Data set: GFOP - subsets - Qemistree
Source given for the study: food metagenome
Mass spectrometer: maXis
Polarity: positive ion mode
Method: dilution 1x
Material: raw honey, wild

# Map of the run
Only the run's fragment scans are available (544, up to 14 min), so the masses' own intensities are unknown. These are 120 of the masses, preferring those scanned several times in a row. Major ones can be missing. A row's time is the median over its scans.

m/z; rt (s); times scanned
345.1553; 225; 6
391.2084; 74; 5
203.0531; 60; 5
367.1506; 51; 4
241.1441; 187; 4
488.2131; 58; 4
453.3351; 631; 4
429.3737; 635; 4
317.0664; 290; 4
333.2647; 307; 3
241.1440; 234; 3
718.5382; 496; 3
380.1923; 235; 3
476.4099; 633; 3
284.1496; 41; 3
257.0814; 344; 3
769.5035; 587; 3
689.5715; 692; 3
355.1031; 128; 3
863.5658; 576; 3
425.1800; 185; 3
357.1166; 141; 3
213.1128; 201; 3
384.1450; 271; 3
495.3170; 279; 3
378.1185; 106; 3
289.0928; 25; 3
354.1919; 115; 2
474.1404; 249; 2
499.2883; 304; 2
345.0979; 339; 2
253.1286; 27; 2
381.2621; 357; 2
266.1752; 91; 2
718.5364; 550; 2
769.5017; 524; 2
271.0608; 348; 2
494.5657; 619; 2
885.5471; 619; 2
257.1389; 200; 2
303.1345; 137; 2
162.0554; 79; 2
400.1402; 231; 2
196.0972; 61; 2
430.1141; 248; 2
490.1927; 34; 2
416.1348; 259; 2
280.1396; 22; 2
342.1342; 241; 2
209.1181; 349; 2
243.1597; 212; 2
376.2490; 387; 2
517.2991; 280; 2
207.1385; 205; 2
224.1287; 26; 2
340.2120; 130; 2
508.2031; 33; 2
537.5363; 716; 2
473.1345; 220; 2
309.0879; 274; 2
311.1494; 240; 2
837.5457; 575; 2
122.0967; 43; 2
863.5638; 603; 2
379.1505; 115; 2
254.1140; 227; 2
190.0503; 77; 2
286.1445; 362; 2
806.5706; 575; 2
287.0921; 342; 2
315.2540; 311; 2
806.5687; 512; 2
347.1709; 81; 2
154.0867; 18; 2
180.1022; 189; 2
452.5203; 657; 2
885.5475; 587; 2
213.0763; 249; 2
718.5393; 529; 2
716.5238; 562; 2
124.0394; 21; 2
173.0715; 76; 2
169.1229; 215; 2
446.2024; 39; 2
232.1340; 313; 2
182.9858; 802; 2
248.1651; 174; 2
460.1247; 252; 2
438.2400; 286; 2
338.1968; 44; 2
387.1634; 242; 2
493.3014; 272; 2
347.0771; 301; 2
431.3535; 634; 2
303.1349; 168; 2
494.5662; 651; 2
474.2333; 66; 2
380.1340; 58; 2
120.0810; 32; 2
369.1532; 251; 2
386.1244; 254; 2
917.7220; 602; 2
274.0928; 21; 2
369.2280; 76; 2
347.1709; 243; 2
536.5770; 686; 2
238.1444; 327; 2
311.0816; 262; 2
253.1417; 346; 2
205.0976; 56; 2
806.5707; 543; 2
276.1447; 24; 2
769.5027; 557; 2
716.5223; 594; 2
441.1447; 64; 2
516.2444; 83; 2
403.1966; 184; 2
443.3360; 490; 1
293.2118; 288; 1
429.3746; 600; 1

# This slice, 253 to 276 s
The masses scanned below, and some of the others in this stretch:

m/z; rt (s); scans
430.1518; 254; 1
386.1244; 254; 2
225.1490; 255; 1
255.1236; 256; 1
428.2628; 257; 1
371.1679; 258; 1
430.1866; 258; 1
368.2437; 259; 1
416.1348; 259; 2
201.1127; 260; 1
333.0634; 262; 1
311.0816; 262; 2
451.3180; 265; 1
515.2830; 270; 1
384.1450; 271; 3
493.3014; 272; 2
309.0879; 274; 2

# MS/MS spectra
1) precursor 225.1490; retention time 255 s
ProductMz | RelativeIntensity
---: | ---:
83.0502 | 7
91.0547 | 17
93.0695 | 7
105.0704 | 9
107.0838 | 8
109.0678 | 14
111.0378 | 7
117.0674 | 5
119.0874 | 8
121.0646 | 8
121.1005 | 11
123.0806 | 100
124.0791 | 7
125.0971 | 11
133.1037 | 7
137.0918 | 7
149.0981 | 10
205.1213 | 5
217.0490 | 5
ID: Ion formula C13H21O3+; adduct and structure open. Confidence 0.98.
Peak assignments:
m/z 125.0971 C8H13O+
m/z 123.0806 C8H11O+
m/z 121.1005 C9H13+
m/z 121.0646 C8H9O+
m/z 105.0704 C8H9+
m/z 93.0695 C7H9+
m/z 91.0547 C7H7+
m/z 83.0502 C5H7O+

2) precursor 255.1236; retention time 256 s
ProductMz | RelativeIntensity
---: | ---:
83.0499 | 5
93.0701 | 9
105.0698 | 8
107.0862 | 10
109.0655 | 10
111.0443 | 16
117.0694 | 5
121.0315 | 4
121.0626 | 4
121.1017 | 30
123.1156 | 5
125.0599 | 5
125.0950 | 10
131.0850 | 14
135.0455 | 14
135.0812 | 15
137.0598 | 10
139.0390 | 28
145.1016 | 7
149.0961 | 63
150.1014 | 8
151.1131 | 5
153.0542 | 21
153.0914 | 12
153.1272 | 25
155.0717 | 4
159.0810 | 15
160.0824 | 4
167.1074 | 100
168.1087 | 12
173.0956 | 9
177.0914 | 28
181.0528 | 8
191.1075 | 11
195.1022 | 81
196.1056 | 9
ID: Likely formula C13H18O5 ([M+H]+, ion C13H19O5+). Confidence 0.92.
Candidates for C13H18O5 [M+H]+, with the chance of each:
CC1CCC2CC(=O)OC3OC4CCC1C23OO4 (0.08)
CC(=O)OC1OC2CC34CCCCC3(O2)C1OC4 (0.04)
something else (0.88)
Peak assignments:
m/z 195.1022 C11H15O3+
m/z 191.1075 C12H15O2+
m/z 177.0914 C11H13O2+
m/z 173.0956 C12H13O+
m/z 167.1074 C10H15O2+
m/z 159.0810 C11H11O+
m/z 153.1272 C10H17O+
m/z 153.0914 C9H13O2+
m/z 153.0542 C8H9O3+
m/z 149.0961 C10H13O+
m/z 145.1016 C11H13+
m/z 139.0390 C7H7O3+
m/z 137.0598 C8H9O2+
m/z 135.0812 C9H11O+
m/z 131.0850 C10H11+
m/z 125.0599 C7H9O2+
m/z 121.1017 C9H13+
m/z 117.0694 C9H9+
m/z 111.0443 C6H7O2+
m/z 109.0655 C7H9O+
m/z 107.0862 C8H11+
m/z 105.0698 C8H9+
m/z 93.0701 C7H9+
m/z 83.0499 C5H7O+

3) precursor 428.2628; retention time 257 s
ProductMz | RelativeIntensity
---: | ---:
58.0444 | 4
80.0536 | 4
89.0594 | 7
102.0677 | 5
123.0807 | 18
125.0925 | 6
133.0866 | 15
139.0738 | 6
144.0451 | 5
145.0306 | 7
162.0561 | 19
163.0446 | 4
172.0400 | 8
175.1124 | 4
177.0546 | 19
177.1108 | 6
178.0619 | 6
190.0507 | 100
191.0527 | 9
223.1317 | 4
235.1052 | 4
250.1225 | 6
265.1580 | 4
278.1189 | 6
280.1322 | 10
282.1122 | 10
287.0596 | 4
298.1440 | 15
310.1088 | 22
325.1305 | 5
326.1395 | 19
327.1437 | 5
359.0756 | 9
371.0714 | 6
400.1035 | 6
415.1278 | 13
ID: Small ions: 133.0866 C6H13O3+, 123.0807 C8H11O+, 89.0594 C4H9O2+.

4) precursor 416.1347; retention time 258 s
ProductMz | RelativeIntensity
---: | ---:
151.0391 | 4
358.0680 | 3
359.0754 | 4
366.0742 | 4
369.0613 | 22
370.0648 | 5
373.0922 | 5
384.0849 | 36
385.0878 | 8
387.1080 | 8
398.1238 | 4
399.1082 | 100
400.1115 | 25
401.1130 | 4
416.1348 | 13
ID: Ion formula C21H22NO8+; adduct and structure open. Confidence 0.94.
Peak assignments:
m/z 416.1348 precursor
m/z 399.1082 C21H19O8+
m/z 387.1080 C20H19O8+
m/z 384.0849 C20H16O8+•
m/z 373.0922 C19H17O8+
m/z 151.0391 C8H7O3+

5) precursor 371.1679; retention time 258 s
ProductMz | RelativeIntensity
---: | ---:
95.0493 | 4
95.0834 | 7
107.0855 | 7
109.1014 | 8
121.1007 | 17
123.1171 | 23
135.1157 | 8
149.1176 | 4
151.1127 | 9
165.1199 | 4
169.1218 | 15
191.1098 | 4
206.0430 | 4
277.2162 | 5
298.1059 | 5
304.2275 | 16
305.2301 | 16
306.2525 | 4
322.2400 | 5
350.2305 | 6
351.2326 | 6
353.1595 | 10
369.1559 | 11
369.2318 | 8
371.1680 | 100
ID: Small ions: 149.1176 C7H17O3+, 123.1171 C9H15+, 109.1014 C8H13+, 107.0855 C8H11+, 95.0493 C6H7O+.

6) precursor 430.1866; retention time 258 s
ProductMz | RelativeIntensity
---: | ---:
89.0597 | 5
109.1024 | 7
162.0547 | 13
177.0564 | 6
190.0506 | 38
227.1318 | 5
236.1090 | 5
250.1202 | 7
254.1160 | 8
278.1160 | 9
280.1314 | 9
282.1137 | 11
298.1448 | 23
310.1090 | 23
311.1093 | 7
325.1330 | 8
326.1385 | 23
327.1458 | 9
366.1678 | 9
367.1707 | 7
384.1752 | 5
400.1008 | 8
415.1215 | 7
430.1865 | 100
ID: Ion formula probably C23H28NO7+. Confidence 0.76.
Peak assignments:
m/z 430.1865 precursor
m/z 366.1678 C19H26O7+•
m/z 326.1385 C19H20NO4+
m/z 310.1090 C18H16NO4+
m/z 298.1448 C18H20NO3+
m/z 282.1137 C17H16NO3+
m/z 280.1314 C15H20O5+•
m/z 278.1160 C15H18O5+•
m/z 254.1160 C13H18O5+•
m/z 250.1202 C14H18O4+•
m/z 227.1318 C15H17NO+•
m/z 190.0506 C10H8NO3+
m/z 162.0547 C9H8NO2+
m/z 89.0597 C4H9O2+

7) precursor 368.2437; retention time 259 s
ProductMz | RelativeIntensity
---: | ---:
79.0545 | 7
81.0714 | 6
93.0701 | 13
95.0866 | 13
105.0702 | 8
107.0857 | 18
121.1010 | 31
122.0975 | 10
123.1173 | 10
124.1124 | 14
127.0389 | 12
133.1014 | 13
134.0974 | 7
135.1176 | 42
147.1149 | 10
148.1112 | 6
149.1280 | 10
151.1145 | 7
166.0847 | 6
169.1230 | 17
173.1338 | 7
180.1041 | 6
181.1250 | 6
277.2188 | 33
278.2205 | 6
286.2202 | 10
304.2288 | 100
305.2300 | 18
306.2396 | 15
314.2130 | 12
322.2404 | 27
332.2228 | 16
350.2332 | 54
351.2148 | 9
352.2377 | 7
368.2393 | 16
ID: Likely formula C20H33NO5 ([M+H]+, ion C20H34NO5+). Confidence 0.82.
Candidates for C20H33NO5 [M+H]+, with the chance of each:
O=C(O)CCCCCCC1C(=O)NC(=O)C1CCC(O)C1CCCCC1 (0.08)
12-hydroxy-11-nitroicosa-5,8,14-trienoic acid, CCCCCC=CCC(O)C(CC=CCC=CCCCC(=O)O)[N+](=O)[O-] (0.03)
something else (0.89)
Peak assignments:
m/z 350.2332 C20H32NO4+
m/z 332.2228 C20H30NO3+
m/z 314.2130 C20H28NO2+
m/z 173.1338 C13H17+
m/z 169.1230 C10H17O2+
m/z 135.1176 C10H15+
m/z 134.0974 C9H12N+
m/z 133.1014 C10H13+
m/z 127.0389 C6H7O3+
m/z 124.1124 C8H14N+
m/z 123.1173 C9H15+
m/z 122.0975 C8H12N+
m/z 121.1010 C9H13+
m/z 107.0857 C8H11+
m/z 105.0702 C8H9+
m/z 95.0866 C7H11+
m/z 93.0701 C7H9+
m/z 79.0545 C6H7+

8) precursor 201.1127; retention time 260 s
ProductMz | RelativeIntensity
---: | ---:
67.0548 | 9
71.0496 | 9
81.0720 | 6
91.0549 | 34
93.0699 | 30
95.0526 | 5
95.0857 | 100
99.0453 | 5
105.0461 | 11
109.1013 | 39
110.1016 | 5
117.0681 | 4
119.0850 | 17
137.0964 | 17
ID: Likely formula C10H16O4 ([M+H]+, ion C10H17O4+). Confidence 0.90.
Peak assignments:
m/z 137.0964 C9H13O+
m/z 119.0850 C9H11+
m/z 109.1013 C8H13+
m/z 95.0857 C7H11+
m/z 93.0699 C7H9+
m/z 91.0549 C7H7+
m/z 71.0496 C4H7O+
m/z 67.0548 C5H7+

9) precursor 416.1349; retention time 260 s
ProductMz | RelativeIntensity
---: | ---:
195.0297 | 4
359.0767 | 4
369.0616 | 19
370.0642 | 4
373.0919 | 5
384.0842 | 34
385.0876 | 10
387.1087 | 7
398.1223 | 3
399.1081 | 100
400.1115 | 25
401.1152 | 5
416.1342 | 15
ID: Ion formula C21H22NO8+; adduct and structure open. Confidence 0.94.
Peak assignments:
m/z 416.1342 precursor
m/z 399.1081 C21H19O8+
m/z 387.1087 C20H19O8+
m/z 384.0842 C20H16O8+•
m/z 373.0919 C19H17O8+

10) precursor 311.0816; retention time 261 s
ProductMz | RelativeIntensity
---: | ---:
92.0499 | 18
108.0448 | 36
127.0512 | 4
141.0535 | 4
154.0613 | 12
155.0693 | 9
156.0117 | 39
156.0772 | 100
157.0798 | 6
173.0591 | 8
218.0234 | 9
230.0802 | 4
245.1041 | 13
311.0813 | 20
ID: [M+H]+ of C12H14N4O4S, probably Sulfadimethoxine, COc1cc(NS(=O)(=O)c2ccc(N)cc2)nc(OC)n1. Confidence 0.79.
Candidates for C12H14N4O4S [M+H]+, with the chance of each:
Sulfadimethoxine, COc1cc(NS(=O)(=O)c2ccc(N)cc2)nc(OC)n1 (0.79)
sulphamoprine, COc1cc(OC)nc(NS(=O)(=O)c2ccc(N)cc2)n1 (0.09)
Sulfadoxine, COc1ncnc(NS(=O)(=O)c2ccc(N)cc2)c1OC (0.05)
something else (0.07)
Peak assignments:
m/z 311.0813 precursor
m/z 245.1041 C12H13N4O2+
m/z 218.0234 C6H8N3O4S+
m/z 156.0772 C6H10N3O2+
m/z 156.0117 C6H6NO2S+
m/z 154.0613 C6H8N3O2+
m/z 127.0512 C5H7N2O2+
m/z 108.0448 C6H6NO+
m/z 92.0499 C6H6N+

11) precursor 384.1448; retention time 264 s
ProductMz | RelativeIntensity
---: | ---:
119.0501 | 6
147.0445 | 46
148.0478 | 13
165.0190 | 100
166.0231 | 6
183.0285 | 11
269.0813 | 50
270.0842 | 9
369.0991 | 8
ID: Ion formula C21H22NO6+; adduct and structure open. Confidence 0.91. Likely class: Flavonoids.
Peak assignments:
m/z 269.0813 C16H13O4+
m/z 183.0285 C8H7O5+
m/z 165.0190 C8H5O4+
m/z 147.0445 C9H7O2+
m/z 119.0501 C8H7O+

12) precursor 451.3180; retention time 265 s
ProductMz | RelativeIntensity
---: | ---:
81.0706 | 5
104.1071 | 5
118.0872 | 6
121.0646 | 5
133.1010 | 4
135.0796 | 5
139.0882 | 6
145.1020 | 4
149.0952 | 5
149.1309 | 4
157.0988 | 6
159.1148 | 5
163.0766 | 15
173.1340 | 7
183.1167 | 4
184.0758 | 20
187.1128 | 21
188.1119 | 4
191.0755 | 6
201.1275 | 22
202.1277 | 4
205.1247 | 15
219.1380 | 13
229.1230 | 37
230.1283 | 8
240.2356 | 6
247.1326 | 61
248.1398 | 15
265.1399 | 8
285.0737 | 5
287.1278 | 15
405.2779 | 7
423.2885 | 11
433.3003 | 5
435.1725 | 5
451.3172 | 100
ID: Small ions: 133.1010 C10H13+, 121.0646 C8H9O+, 104.1071 C5H14NO+, 81.0706 C6H9+.

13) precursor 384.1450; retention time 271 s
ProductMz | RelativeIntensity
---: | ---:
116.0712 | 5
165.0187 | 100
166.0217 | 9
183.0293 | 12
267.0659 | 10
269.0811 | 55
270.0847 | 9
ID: Ion formula C21H22NO6+; adduct and structure open. Confidence 0.91.
Peak assignments:
m/z 269.0811 C16H13O4+
m/z 267.0659 C16H11O4+
m/z 183.0293 C8H7O5+
m/z 165.0187 C8H5O4+
m/z 116.0712 C5H10NO2+

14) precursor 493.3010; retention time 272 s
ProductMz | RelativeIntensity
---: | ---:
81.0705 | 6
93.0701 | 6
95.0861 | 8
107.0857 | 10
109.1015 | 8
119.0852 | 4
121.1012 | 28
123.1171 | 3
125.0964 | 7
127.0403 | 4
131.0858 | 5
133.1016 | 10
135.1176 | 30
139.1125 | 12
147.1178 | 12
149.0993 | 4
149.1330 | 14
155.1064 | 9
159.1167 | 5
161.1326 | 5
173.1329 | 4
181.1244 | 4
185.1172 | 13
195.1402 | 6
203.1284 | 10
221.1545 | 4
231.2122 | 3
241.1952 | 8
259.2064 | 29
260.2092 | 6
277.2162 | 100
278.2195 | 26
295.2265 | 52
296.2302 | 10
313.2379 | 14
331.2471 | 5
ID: Likely formula C24H44O10 ([M+H]+, ion C24H45O10+). Confidence 0.84.
Peak assignments:
m/z 313.2379 C18H33O4+
m/z 295.2265 C18H31O3+
m/z 259.2064 C18H27O+
m/z 241.1952 C18H25+
m/z 203.1284 C10H19O4+
m/z 185.1172 C10H17O3+
m/z 173.1329 C13H17+
m/z 161.1326 C12H17+
m/z 159.1167 C12H15+
m/z 155.1064 C9H15O2+
m/z 149.1330 C11H17+
m/z 147.1178 C11H15+
m/z 139.1125 C9H15O+
m/z 135.1176 C10H15+
m/z 133.1016 C10H13+
m/z 131.0858 C10H11+
m/z 125.0964 C8H13O+
m/z 121.1012 C9H13+
m/z 119.0852 C9H11+
m/z 109.1015 C8H13+
m/z 107.0857 C8H11+
m/z 95.0861 C7H11+
m/z 93.0701 C7H9+
m/z 81.0705 C6H9+

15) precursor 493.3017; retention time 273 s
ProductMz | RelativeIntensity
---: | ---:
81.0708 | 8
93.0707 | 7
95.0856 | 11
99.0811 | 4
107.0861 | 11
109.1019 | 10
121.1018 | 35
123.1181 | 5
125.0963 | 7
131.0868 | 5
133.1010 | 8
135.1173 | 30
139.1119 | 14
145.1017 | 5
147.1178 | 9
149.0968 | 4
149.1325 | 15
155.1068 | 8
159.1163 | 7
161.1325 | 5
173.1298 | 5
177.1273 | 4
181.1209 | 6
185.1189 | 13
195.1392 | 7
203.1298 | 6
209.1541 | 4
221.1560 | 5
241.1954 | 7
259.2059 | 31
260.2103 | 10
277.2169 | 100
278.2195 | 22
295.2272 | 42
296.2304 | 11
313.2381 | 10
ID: Likely formula C24H44O10 ([M+H]+, ion C24H45O10+). Confidence 0.84.
Peak assignments:
m/z 313.2381 C18H33O4+
m/z 295.2272 C18H31O3+
m/z 259.2059 C18H27O+
m/z 241.1954 C18H25+
m/z 209.1541 C13H21O2+
m/z 195.1392 C12H19O2+
m/z 177.1273 C12H17O+
m/z 161.1325 C12H17+
m/z 159.1163 C12H15+
m/z 155.1068 C9H15O2+
m/z 149.1325 C11H17+
m/z 149.0968 C10H13O+
m/z 147.1178 C11H15+
m/z 145.1017 C11H13+
m/z 139.1119 C9H15O+
m/z 135.1173 C10H15+
m/z 133.1010 C10H13+
m/z 131.0868 C10H11+
m/z 125.0963 C8H13O+
m/z 121.1018 C9H13+
m/z 109.1019 C8H13+
m/z 107.0861 C8H11+
m/z 99.0811 C6H11O+
m/z 95.0856 C7H11+
m/z 93.0707 C7H9+
m/z 81.0708 C6H9+

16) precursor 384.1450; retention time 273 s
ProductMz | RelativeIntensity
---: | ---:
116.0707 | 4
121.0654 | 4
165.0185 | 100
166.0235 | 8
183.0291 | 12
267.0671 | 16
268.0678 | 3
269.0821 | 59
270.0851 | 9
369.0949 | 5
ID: Ion formula C21H22NO6+; adduct and structure open. Confidence 0.91. Likely class: Flavonoids.
Peak assignments:
m/z 269.0821 C16H13O4+
m/z 183.0291 C8H7O5+
m/z 165.0185 C8H5O4+
m/z 121.0654 C8H9O+

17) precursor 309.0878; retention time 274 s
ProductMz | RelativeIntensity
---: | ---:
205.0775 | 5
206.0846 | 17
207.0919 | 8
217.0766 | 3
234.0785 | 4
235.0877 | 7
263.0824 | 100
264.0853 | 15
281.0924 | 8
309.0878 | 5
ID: [M+H]+ of C17H12N2O4, probably Flazin, O=C(O)c1cc2c([nH]c3ccccc32)c(-c2ccc(CO)o2)n1. Confidence 0.81.
Candidates for C17H12N2O4 [M+H]+, with the chance of each:
Flazin, O=C(O)c1cc2c([nH]c3ccccc32)c(-c2ccc(CO)o2)n1 (0.81)
something else (0.19)
Peak assignments:
m/z 309.0878 precursor
m/z 281.0924 C16H13N2O3+
m/z 263.0824 C16H11N2O2+
m/z 235.0877 C15H11N2O+
m/z 207.0919 C14H11N2+
m/z 206.0846 C14H10N2+•

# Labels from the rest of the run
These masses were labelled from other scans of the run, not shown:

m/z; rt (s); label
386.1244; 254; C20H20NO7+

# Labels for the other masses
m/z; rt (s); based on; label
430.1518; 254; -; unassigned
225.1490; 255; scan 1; C13H21O3+
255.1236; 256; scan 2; probably C13H18O5 [M+H]+
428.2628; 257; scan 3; unassigned
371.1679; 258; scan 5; unassigned
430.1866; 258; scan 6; tentatively C23H28NO7+
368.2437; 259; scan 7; probably C20H33NO5 [M+H]+
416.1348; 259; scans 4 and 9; C21H22NO8+
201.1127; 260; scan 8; probably C10H16O4 [M+H]+
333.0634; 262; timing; probably [M+Na]+ of the molecule that gives 311.0816 (likely Sulfadimethoxine), often an added standard
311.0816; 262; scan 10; likely Sulfadimethoxine, C12H14N4O4S [M+H]+, often an added standard
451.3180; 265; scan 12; unassigned
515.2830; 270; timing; probably [M+Na]+ of the molecule that gives 493.3014 (C24H44O10)
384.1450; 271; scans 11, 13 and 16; C21H22NO6+
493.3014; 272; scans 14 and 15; probably C24H44O10 [M+H]+
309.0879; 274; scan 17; likely Flazin, C17H12N2O4 [M+H]+

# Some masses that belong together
- At 262 s, 2 masses probably come from one molecule, likely Sulfadimethoxine (C12H14N4O4S), often an added standard: 311.0816 [M+H]+ and 333.0634 [M+Na]+.
- At 272 s, 2 masses probably come from one molecule, C24H44O10: 493.3014 [M+H]+ and 515.2830 [M+Na]+.